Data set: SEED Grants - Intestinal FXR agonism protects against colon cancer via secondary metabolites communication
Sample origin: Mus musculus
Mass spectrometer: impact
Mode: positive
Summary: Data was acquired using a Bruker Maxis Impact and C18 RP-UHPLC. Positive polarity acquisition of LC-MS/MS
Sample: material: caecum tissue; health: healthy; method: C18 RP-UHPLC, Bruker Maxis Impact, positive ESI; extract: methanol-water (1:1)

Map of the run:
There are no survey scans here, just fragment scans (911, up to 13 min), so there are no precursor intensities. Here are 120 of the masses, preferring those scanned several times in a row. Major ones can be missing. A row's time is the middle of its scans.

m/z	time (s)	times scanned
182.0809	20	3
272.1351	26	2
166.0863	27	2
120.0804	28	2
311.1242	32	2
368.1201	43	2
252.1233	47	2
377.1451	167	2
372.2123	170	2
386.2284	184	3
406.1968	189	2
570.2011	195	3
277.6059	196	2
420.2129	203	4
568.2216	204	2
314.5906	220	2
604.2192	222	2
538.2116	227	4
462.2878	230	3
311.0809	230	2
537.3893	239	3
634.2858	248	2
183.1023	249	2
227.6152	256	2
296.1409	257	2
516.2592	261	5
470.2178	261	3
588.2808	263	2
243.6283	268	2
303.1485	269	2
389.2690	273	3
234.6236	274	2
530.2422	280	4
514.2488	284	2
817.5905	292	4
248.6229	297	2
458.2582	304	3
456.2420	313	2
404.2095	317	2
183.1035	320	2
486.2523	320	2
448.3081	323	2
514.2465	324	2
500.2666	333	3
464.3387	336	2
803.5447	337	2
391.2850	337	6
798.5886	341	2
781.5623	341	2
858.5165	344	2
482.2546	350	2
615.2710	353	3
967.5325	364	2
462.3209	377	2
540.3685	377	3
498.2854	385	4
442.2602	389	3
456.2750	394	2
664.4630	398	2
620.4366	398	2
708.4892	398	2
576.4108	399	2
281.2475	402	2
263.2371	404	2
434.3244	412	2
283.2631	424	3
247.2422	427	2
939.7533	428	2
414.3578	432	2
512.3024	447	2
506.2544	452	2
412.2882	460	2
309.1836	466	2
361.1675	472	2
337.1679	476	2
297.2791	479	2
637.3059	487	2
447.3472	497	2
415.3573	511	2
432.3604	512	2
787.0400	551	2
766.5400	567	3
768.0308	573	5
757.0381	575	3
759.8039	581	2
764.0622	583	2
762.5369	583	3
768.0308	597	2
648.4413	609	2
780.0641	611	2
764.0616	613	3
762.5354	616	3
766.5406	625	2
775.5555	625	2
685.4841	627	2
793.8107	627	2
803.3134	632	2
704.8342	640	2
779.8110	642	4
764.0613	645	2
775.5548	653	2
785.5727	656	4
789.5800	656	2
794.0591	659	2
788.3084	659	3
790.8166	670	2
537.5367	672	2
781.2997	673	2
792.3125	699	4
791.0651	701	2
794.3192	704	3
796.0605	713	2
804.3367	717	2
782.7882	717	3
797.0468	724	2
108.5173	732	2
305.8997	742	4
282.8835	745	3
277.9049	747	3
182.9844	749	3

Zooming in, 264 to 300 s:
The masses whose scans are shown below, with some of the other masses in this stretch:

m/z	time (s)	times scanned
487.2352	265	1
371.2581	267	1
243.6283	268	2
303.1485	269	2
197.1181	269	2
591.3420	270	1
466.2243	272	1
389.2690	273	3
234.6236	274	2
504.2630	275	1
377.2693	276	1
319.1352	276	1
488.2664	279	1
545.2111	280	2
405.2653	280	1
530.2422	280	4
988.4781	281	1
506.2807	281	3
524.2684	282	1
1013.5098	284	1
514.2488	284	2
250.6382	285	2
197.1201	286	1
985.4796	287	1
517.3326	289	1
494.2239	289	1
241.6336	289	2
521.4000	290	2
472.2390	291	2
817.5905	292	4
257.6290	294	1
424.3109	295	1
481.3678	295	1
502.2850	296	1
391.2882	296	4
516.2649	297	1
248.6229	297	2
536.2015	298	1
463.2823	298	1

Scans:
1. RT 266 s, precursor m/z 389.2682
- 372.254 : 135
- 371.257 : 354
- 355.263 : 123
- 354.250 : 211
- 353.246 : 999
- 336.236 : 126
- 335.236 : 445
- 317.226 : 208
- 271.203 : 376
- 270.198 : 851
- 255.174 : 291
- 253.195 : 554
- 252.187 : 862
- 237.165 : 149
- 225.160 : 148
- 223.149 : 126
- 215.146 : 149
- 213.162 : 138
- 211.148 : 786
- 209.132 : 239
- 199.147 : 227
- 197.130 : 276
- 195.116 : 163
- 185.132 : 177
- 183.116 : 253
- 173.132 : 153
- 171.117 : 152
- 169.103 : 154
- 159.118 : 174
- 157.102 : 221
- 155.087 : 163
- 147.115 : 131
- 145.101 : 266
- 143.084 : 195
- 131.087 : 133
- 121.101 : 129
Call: The ion is C24H37O4+. Likely class: Steroids and steroid derivatives.
Peak formulas, by exact mass: 121.101 = C9H13+; 143.084 = C11H11+; 145.101 = C11H13+; 157.102 = C12H13+; 159.118 = C12H15+; 171.117 = C13H15+; 173.132 = C13H17+; 183.116 = C14H15+; 185.132 = C14H17+; 195.116 = C15H15+; 199.147 = C15H19+; 209.132 = C16H17+; 211.148 = C16H19+; 213.162 = C16H21+; 253.195 = C19H25+; 255.174 = C18H23O+; 317.226 = C24H29+; 335.236 = C24H31O+ (loss of 3 H2O); 353.246 = C24H33O2+ (loss of 2 H2O); 371.257 = C24H35O3+ (loss of H2O)

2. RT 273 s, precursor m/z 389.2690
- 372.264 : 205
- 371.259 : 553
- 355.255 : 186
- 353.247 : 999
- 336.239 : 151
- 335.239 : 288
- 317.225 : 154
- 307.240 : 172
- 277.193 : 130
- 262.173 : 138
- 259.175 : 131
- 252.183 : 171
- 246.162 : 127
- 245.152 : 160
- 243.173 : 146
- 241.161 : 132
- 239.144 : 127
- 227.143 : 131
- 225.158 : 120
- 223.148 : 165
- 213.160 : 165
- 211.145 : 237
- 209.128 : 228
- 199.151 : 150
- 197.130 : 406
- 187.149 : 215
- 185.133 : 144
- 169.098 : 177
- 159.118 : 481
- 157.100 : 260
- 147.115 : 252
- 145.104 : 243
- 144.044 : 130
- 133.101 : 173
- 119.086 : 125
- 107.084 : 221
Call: The ion is C24H37O4+. This scan alone may not settle the call.
Peak formulas, by exact mass: 107.084 = C8H11+; 119.086 = C9H11+; 133.101 = C10H13+; 159.118 = C12H15+; 185.133 = C14H17+; 187.149 = C14H19+; 227.143 = C16H19O+; 243.173 = C17H23O+; 245.152 = C16H21O2+; 277.193 = C21H25+; 307.240 = C23H31+; 317.225 = C24H29+; 353.247 = C24H33O2+ (loss of 2 H2O); 371.259 = C24H35O3+ (loss of H2O)

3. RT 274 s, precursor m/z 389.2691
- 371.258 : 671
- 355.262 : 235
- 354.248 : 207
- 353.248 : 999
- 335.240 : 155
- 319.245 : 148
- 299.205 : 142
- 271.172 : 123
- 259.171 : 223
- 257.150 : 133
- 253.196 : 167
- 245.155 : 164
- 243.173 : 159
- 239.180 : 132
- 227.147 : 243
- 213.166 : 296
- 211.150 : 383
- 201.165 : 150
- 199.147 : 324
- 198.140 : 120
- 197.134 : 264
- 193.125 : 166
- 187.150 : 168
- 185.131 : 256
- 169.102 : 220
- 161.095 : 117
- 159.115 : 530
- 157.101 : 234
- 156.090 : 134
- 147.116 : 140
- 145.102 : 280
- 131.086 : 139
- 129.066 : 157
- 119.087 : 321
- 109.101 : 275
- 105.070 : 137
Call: The ion is C24H37O4+. Likely class: Steroids and steroid derivatives.
Peak formulas, by exact mass: 105.070 = C8H9+; 109.101 = C8H13+; 131.086 = C10H11+; 145.102 = C11H13+; 147.116 = C11H15+; 157.101 = C12H13+; 159.115 = C12H15+; 161.095 = C11H13O+; 185.131 = C14H17+; 199.147 = C15H19+; 201.165 = C15H21+; 239.180 = C18H23+; 243.173 = C17H23O+; 245.155 = C16H21O2+; 253.196 = C19H25+; 353.248 = C24H33O2+ (loss of 2 H2O); 371.258 = C24H35O3+ (loss of H2O)

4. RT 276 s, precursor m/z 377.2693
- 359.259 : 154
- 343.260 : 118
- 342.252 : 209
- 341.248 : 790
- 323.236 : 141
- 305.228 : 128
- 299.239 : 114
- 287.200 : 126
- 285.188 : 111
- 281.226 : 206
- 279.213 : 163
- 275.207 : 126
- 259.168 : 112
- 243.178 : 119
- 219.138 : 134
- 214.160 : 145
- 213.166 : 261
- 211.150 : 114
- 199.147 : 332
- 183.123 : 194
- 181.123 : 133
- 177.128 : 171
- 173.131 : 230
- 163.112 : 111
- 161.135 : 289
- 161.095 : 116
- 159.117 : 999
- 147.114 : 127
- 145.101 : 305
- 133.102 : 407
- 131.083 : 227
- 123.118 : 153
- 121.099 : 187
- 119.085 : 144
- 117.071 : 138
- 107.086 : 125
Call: The ion is C23H37O4+. Likely class: Steroids and steroid derivatives.
Peak formulas, by exact mass: 107.086 = C8H11+; 117.071 = C9H9+; 119.085 = C9H11+; 123.118 = C9H15+; 133.102 = C10H13+; 145.101 = C11H13+; 159.117 = C12H15+; 161.095 = C11H13O+; 163.112 = C11H15O+; 177.128 = C12H17O+; 181.123 = C11H17O2+; 199.147 = C15H19+; 219.138 = C14H19O2+; 259.168 = C17H23O2+; 279.213 = C21H27+; 281.226 = C21H29+; 287.200 = C19H27O2+ (loss of C4H10O2); 305.228 = C23H29+; 323.236 = C23H31O+ (loss of 3 H2O); 341.248 = C23H33O2+ (loss of 2 H2O); 359.259 = C23H35O3+ (loss of H2O)
Possible structures for C23H36O4 [M+H]+ (probability): CC(CC(=O)O)C1CCC2C3CC(O)C4CC(=O)CCC4(C)C3CCC12C (8%); CC(CC(=O)O)C1CCC2C3C=CC4CC(O)CCC4(C)C3CC(O)C12C (4%); other (88%)

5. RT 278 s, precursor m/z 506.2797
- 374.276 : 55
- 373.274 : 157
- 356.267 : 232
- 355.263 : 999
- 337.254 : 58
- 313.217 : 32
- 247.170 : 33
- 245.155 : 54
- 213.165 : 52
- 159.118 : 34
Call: Ion C24H44NO8S+, likely [M+NH4]+ of C24H40O8S; structure open. Likely class: Steroids and steroid derivatives. This scan alone may not settle the call.
Peak formulas, by exact mass: 337.254 = C21H37OS+; 355.263 = C21H39O2S+; 373.274 = C21H41O3S+
Possible structures for C24H40O8S [M+NH4]+ (probability): Cholic acid 3-sulfate, CC(CCC(=O)O)C1CCC2C3C(O)CC4CC(OS(=O)(=O)O)CCC4(C)C3CC(O)C12C (18%); CC(CCC(=O)OS(=O)(=O)O)C1CCC2C3C(O)CC4CC(O)CCC4(C)C3CC(O)C12C (3%); other (79%)

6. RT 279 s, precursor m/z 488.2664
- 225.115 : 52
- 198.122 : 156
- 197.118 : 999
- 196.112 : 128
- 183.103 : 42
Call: Tentative composition C27H38NO7+. This scan alone may not settle the call.
Peak formulas, by exact mass: 196.112 = C14H14N+; 197.118 = C11H17O3+

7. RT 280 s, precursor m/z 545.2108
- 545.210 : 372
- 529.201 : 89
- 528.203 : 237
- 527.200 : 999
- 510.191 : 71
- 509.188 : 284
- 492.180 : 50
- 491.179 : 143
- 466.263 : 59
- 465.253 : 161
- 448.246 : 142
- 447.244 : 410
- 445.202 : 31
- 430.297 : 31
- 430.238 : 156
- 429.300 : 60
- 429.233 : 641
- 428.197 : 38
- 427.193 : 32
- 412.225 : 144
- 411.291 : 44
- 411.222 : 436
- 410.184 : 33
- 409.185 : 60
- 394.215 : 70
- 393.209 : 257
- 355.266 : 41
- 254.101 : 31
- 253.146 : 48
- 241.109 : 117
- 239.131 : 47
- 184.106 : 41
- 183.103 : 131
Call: Precursor loses H2O to 527.200, 2 H2O to 509.188, 3 H2O to 491.179, SO3 to 465.253. Tentative formulas, best first: C31H33N2O5S+, score 0.48; C23H37N4O7S2+, score 0.09. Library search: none.

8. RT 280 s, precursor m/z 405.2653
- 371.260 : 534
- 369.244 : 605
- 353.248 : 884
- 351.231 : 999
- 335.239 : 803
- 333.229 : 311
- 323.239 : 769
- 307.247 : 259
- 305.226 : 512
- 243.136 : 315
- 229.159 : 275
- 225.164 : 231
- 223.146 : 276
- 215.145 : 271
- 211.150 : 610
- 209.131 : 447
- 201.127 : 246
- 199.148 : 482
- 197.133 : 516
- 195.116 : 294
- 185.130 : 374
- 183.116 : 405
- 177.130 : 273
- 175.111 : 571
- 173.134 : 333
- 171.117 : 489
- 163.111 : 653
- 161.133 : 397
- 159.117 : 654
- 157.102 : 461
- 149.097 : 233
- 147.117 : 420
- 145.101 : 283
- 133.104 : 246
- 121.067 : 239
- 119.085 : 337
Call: The ion is C24H37O5+. This scan alone may not settle the call.
Peak formulas, by exact mass: 119.085 = C9H11+; 145.101 = C11H13+; 147.117 = C11H15+; 149.097 = C10H13O+; 157.102 = C12H13+; 159.117 = C12H15+; 161.133 = C12H17+; 163.111 = C11H15O+; 171.117 = C13H15+; 173.134 = C13H17+; 175.111 = C12H15O+; 183.116 = C14H15+; 195.116 = C15H15+; 197.133 = C15H17+; 199.148 = C15H19+; 201.127 = C14H17O+; 209.131 = C16H17+; 215.145 = C15H19O+; 225.164 = C17H21+; 229.159 = C16H21O+; 243.136 = C16H19O2+; 305.226 = C23H29+; 323.239 = C23H31O+; 351.231 = C24H31O2+ (loss of 3 H2O); 369.244 = C24H33O3+ (loss of 2 H2O)
Possible structures for C24H36O5 [M+H]+ (probability): CC(CCC(=O)O)C1CC(=O)C2=C3CCC4CC(O)CCC4(C)C3CC(O)C21C (7%); 3alpha,12alpha-Dihydroxy-6-oxo-5beta-chol-7-en-24-oic Acid, CC(CCC(=O)O)C1CCC2C3=CC(=O)C4CC(O)CCC4(C)C3CC(O)C21C (6%); CC(CCC(=O)O)C1CCC2C3C(=CC(O)C12C)C1(C)CCC(O)CC1=CC3O (3%); 6beta,12alpha-Dihydroxy-3-oxochol-4-en-24-oic Acid, CC(CCC(=O)O)C1CCC2C3CC(O)C4=CC(=O)CCC4(C)C3CC(O)C12C (3%); 7alpha,12alpha-dihydroxy-3-oxochol-4-en-24-oate, CC(CCC(=O)O)C1CCC2C3C(O)CC4=CC(=O)CCC4(C)C3CC(O)C12C (3%); other (78%)

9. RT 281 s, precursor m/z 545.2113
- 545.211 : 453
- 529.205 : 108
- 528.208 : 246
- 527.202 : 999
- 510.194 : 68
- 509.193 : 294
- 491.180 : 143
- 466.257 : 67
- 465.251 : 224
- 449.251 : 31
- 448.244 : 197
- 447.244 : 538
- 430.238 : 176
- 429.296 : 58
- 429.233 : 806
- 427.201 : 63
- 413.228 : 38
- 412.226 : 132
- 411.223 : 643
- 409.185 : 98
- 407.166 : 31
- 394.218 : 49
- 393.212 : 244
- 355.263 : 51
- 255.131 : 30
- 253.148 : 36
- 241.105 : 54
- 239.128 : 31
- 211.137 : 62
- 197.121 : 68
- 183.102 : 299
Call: Precursor loses H2O to 527.202, 3 H2O to 491.180, SO3 to 465.251. Tentative formulas, best first: C31H33N2O5S+, score 0.48. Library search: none.

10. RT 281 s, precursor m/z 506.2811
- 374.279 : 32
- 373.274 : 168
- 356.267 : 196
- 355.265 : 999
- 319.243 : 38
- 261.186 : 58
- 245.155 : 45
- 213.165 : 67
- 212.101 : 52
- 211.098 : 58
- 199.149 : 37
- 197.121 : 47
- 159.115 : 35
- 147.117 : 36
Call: Tentative composition C24H44NO8S+. This scan alone may not settle the call.
Peak formulas, by exact mass: 211.098 = C8H19O4S+; 213.165 = C13H25S+; 261.186 = C17H25O2+; 355.265 = C21H39O2S+; 373.274 = C21H41O3S+
Possible structures for C24H40O8S [M+NH4]+ (probability): Cholic acid 3-sulfate, CC(CCC(=O)O)C1CCC2C3C(O)CC4CC(OS(=O)(=O)O)CCC4(C)C3CC(O)C12C (18%); CC(CCC(=O)OS(=O)(=O)O)C1CCC2C3C(O)CC4CC(O)CCC4(C)C3CC(O)C12C (3%); other (79%)

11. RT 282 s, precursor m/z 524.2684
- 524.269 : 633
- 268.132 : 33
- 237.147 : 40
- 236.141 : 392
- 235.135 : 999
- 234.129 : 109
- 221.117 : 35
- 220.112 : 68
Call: Tentative formulas, best first: C27H42NO7S+, score 0.37. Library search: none.

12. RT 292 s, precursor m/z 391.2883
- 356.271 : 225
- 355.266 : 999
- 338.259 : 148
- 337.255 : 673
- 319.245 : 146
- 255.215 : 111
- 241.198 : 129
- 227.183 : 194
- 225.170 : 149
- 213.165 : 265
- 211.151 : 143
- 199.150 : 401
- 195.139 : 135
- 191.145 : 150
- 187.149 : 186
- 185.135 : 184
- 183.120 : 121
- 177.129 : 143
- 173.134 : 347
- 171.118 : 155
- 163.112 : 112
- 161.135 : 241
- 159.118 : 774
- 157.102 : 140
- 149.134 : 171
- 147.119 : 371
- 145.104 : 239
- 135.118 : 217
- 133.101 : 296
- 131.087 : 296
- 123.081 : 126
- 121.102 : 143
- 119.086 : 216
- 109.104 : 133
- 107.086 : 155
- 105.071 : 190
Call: Precursor loses 2 H2O to 355.266, 3 H2O to 337.255. Low-mass fragments fit 157.102 C12H13+, 133.101 C10H13+, 121.102 C9H13+, 119.086 C9H11+, 107.086 C8H11+. No confident formula. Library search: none.

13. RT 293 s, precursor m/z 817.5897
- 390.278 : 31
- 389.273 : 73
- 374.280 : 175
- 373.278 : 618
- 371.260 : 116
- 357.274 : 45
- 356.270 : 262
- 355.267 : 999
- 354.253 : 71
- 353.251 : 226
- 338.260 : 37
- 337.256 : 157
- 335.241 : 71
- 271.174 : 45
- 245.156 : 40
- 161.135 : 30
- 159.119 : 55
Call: The ion is C48H81O10+. Much of the strong signal is not assigned to this ion.

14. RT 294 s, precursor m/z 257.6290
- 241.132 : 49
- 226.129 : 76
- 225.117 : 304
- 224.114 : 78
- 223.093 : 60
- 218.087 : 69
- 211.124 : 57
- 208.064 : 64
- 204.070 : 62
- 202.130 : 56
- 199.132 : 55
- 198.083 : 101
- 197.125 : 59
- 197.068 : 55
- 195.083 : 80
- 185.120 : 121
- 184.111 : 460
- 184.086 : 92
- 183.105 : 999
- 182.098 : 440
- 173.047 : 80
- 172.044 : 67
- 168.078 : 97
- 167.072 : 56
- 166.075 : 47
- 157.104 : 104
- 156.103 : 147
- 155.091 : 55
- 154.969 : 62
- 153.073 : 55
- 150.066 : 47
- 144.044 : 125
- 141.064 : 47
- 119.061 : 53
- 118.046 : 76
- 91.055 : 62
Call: No confident formula. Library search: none.

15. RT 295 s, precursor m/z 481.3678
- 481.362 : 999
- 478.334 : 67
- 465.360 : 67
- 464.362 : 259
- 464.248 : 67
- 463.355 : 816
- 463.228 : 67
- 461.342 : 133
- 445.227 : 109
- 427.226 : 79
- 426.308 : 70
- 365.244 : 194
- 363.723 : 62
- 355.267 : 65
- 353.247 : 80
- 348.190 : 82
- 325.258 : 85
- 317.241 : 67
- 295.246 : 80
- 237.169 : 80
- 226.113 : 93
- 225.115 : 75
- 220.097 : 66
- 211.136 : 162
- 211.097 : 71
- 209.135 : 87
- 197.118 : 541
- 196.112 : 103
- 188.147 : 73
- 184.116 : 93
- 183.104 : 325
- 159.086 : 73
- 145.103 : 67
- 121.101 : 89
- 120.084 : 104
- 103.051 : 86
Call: Precursor loses H2O to 463.355. Low-mass fragments fit 121.101 C9H13+. No confident formula. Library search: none.

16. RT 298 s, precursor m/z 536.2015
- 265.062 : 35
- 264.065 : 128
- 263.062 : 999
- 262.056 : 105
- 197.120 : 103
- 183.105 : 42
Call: Tentative formulas, best first: C22H34NO14+, score 0.15. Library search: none.

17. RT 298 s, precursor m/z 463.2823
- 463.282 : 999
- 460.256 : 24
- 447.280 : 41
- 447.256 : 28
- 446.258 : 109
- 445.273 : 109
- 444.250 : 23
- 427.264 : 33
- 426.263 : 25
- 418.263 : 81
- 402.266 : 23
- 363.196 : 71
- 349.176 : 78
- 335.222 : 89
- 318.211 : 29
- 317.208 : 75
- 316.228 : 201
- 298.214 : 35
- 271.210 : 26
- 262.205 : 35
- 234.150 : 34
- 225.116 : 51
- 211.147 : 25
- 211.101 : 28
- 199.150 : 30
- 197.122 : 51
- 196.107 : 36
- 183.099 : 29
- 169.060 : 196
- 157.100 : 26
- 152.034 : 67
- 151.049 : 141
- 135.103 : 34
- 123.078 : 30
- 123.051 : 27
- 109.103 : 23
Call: Precursor loses H2O to 445.273, CH3NO to 418.263. Tentative formulas, best first: C22H43N2O6S+, score 0.21. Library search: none.

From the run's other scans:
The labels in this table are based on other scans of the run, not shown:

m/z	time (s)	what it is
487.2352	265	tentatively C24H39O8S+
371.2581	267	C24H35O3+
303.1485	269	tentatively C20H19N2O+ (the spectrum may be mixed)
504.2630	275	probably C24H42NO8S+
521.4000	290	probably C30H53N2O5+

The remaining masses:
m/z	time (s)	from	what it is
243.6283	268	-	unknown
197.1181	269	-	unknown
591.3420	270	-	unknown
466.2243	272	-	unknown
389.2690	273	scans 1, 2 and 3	C24H37O4+
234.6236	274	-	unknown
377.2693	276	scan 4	C23H37O4+
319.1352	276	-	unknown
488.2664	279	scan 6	tentatively C27H38NO7+
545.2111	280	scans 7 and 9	unknown
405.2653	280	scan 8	probably C24H37O5+
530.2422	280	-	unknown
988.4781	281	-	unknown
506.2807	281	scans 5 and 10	probably C24H40O8S [M+NH4]+
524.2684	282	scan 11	unknown
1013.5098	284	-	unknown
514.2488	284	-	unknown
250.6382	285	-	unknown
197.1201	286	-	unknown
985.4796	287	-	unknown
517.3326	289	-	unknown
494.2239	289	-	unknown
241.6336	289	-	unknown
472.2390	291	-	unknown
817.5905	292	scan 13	probably C48H81O10+ (the spectrum may be mixed)
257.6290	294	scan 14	unknown
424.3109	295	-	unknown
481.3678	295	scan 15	unknown
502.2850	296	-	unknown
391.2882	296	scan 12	unknown
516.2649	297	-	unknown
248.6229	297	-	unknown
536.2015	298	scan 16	unknown
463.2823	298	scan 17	unknown